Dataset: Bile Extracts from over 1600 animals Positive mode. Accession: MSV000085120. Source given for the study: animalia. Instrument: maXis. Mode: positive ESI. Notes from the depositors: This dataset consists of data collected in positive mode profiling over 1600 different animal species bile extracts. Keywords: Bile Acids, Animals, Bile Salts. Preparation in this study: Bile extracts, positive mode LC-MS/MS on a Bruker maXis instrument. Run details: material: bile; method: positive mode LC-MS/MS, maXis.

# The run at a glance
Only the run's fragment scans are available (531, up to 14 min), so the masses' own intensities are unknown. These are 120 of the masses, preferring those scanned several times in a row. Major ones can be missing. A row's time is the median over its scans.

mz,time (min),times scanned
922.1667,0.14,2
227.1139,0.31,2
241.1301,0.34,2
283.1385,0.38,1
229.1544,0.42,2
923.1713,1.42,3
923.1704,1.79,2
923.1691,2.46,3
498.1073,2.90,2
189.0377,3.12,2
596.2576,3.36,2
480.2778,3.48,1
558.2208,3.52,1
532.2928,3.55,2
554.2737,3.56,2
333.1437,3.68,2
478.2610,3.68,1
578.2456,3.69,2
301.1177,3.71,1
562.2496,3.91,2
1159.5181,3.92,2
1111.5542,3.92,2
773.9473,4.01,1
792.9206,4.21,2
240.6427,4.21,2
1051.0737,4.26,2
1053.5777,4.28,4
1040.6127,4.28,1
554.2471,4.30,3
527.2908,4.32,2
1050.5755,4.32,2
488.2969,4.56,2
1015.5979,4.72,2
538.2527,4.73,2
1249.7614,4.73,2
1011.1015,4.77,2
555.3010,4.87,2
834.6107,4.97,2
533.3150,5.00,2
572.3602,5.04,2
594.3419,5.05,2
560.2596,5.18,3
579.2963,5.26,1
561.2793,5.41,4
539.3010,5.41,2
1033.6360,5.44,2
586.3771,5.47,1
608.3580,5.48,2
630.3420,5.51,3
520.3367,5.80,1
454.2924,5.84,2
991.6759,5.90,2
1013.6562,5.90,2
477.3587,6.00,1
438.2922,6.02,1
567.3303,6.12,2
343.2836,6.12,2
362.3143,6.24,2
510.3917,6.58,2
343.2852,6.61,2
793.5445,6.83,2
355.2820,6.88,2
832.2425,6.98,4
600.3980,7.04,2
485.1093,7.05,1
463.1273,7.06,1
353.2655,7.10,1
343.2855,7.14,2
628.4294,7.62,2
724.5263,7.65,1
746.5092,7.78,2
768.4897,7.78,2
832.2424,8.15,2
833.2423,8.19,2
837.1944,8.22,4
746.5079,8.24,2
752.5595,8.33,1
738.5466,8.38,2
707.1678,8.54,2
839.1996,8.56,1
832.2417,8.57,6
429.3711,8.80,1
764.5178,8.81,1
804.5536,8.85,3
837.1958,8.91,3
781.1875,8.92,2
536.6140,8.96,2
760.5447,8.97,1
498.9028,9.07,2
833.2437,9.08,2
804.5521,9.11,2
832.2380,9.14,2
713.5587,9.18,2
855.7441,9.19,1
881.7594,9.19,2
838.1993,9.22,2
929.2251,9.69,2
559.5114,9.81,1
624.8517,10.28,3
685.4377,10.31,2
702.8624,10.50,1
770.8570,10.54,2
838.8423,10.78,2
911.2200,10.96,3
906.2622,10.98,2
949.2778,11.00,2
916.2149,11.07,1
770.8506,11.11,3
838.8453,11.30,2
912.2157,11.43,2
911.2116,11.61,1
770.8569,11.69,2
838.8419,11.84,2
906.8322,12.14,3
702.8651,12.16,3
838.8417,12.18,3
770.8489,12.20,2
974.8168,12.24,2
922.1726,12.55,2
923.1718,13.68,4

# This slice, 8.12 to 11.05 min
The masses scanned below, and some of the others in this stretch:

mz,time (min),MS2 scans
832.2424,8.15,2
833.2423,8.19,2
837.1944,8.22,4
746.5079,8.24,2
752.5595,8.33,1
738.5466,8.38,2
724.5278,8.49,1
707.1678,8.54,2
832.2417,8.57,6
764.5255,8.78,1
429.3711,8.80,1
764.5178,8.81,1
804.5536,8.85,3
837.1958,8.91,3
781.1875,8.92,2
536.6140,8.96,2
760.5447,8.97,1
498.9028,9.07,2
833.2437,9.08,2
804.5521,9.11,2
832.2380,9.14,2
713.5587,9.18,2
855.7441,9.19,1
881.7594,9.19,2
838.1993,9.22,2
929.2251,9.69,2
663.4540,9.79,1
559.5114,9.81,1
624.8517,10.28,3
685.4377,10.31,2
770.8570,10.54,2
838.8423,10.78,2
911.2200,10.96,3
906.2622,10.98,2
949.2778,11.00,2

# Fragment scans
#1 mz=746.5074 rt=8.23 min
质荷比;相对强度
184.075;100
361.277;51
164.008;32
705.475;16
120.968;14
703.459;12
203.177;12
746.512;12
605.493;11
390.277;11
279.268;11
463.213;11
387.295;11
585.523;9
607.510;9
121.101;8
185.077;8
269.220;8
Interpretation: Tentative composition C41H74NNaO7P+. This ion alone may not settle the call. Confidence 0.85.
Annotated peaks: m/z 120.968 C2H2O4P+; m/z 164.008 C2H8NNaO4P+; m/z 746.512 C41H74NNaO7P+ precursor

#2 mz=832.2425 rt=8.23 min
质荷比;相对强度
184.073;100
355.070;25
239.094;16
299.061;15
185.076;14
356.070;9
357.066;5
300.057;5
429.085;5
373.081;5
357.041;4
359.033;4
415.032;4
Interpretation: Likely siloxane background ion. This scan alone may not settle the call. Confidence 0.91.

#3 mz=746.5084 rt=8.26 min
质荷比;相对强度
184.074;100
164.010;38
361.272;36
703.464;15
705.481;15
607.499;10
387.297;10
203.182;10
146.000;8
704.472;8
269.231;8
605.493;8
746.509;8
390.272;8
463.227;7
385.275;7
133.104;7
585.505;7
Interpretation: Tentative composition C41H74NNaO7P+. Confidence 0.59.
Annotated peaks: m/z 146.000 C4H5NO3P+; m/z 203.182 C15H23+; m/z 387.297 C20H45NaO3P+; m/z 390.272 C18H42NNaO4P+; m/z 463.227 C23H37NaO6P+; m/z 703.464 C39H69NaO7P+ (C2H5N lost); m/z 746.509 C41H74NNaO7P+ precursor

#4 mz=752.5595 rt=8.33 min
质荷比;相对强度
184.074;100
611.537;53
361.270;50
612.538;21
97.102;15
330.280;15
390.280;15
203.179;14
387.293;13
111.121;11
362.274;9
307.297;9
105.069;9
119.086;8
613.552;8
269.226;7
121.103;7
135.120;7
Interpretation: The ion is C43H79NO7P+. Confidence 0.92.
Annotated peaks: m/z 97.102 C7H13+; m/z 105.069 C8H9+; m/z 119.086 C9H11+; m/z 121.103 C9H13+; m/z 203.179 C15H23+; m/z 269.226 C20H29+; m/z 307.297 C21H39O+; m/z 330.280 C22H36NO+; m/z 611.537 C41H71O3+

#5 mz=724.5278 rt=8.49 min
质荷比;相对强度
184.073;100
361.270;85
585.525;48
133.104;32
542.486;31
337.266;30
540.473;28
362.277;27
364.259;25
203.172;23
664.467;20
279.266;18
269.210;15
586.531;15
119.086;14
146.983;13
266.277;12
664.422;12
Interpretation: The ion is C41H75NO7P+. Confidence 0.95. Likely class: Glycerophospholipids.
Annotated peaks: m/z 119.086 C9H11+; m/z 146.983 C4H4O4P+; m/z 184.073 C5H15NO4P+; m/z 269.210 C16H29O3+; m/z 279.266 C19H35O+; m/z 364.259 C18H39NO4P+; m/z 585.525 C39H69O3+; m/z 664.467 C38H67NO6P+ (C3H8O lost)

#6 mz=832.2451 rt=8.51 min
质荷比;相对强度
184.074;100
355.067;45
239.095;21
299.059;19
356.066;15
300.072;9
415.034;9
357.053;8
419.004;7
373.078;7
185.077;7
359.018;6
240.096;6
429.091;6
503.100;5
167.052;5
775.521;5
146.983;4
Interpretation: Likely siloxane background ion. This scan alone may not settle the call. Confidence 0.86.

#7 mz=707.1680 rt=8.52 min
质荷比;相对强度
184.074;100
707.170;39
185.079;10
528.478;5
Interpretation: Likely siloxane background ion. This scan alone may not settle the call. Confidence 0.92.

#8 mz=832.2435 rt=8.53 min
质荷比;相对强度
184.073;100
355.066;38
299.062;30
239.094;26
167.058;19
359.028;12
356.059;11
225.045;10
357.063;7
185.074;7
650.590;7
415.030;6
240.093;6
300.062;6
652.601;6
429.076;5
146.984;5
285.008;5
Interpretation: Likely siloxane background ion. This scan alone may not settle the call. Confidence 0.90.

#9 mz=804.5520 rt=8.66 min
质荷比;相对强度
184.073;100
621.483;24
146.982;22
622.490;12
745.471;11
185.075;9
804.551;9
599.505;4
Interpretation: The ion is C44H80NNaO8P+. Confidence 0.98.
Annotated peaks: m/z 146.982 C2H5NaO4P+; m/z 745.471 C41H71NaO8P+ (C3H9N lost); m/z 804.551 C44H80NNaO8P+ precursor

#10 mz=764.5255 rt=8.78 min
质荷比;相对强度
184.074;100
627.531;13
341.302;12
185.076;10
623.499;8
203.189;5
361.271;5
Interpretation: Tentative composition C43H75NO8P+. Confidence 0.81. Likely class: Glycerophospholipids.
Annotated peaks: m/z 341.302 C21H41O3+; m/z 361.271 C23H37O3+

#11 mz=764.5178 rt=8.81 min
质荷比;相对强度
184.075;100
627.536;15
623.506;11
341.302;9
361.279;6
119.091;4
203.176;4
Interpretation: The ion is C43H75NO8P+. Confidence 0.98. Likely class: Glycerophospholipids.
Annotated peaks: m/z 341.302 C21H41O3+; m/z 623.506 C41H67O4+; m/z 627.536 C41H71O4+

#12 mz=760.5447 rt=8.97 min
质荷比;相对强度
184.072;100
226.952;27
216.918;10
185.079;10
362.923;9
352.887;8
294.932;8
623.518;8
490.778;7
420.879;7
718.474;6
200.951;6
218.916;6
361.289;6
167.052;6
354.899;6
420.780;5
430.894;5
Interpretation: Tentative composition C41H79NO9P+. Confidence 0.61.
Annotated peaks: m/z 184.072 C5H15NO4P+; m/z 185.079 C9H13O4+

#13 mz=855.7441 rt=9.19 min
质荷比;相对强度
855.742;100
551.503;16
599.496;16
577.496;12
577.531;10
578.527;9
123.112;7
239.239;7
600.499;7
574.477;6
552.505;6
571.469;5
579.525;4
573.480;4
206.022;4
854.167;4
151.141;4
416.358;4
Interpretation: Tentative composition C55H99O6+.

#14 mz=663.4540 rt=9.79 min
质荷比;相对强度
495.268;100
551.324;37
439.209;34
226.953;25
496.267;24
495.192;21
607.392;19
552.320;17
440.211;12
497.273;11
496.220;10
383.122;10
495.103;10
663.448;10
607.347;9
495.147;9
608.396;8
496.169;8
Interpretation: Likely formula C42H63O4P ([M+H]+, ion C42H64O4P+). Confidence 0.90.
Annotated peaks: m/z 495.268 C30H40O4P+; m/z 551.324 C34H48O4P+; m/z 607.392 C38H56O4P+ (C4H8 lost); m/z 663.448 C42H64O4P+ precursor
Possible structures for C42H63O4P [M+H]+ (probability): 24% Tris(2,4-di-tert-butylphenyl)phosphate, CC(C)(C)c1ccc(OP(=O)(Oc2ccc(C(C)(C)C)cc2C(C)(C)C)Oc2ccc(C(C)(C)C)cc2C(C)(C)C)c(C(C)(C)C)c1; 5% tris(2,6-ditert-butylphenyl) phosphate, CC(C)(C)c1cccc(C(C)(C)C)c1OP(=O)(Oc1c(C(C)(C)C)cccc1C(C)(C)C)Oc1c(C(C)(C)C)cccc1C(C)(C)C; 4% tris(2,5-ditert-butylphenyl) phosphate, CC(C)(C)c1ccc(C(C)(C)C)c(OP(=O)(Oc2cc(C(C)(C)C)ccc2C(C)(C)C)Oc2cc(C(C)(C)C)ccc2C(C)(C)C)c1; 67% other

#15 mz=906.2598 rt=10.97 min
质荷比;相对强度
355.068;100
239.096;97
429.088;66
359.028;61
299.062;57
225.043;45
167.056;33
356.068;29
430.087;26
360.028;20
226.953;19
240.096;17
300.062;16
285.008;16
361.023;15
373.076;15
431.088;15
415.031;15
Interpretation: Likely siloxane background ion. Confidence 0.95.

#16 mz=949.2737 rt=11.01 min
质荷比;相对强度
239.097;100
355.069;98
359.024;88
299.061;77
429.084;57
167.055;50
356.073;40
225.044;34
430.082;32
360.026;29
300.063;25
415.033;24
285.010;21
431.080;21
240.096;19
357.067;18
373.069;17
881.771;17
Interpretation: Likely siloxane background ion. Confidence 0.95.

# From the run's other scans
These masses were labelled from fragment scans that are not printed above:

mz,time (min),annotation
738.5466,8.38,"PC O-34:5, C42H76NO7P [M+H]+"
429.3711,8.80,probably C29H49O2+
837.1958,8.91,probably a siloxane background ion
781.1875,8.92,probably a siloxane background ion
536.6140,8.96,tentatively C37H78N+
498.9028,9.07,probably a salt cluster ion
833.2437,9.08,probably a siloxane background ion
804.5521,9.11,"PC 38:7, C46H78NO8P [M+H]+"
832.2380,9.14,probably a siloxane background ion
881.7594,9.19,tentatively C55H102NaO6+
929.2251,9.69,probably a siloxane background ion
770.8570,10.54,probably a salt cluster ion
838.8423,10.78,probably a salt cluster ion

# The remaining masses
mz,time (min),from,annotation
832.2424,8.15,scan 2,probably a siloxane background ion
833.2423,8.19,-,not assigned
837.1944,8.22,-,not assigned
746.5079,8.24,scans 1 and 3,tentatively C41H74NNaO7P+
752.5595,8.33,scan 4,C43H79NO7P+
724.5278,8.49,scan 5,C41H75NO7P+
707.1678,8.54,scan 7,probably a siloxane background ion
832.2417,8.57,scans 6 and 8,probably a siloxane background ion
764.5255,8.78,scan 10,tentatively C43H75NO8P+
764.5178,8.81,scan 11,C43H75NO8P+
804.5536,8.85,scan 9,C44H80NNaO8P+
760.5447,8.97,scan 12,tentatively C41H79NO9P+
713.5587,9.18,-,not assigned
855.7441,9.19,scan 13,tentatively C55H99O6+
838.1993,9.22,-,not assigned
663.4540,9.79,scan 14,probably C42H63O4P [M+H]+
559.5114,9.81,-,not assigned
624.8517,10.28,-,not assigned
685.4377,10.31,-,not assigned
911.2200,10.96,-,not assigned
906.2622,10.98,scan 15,probably a siloxane background ion
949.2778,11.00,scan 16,probably a siloxane background ion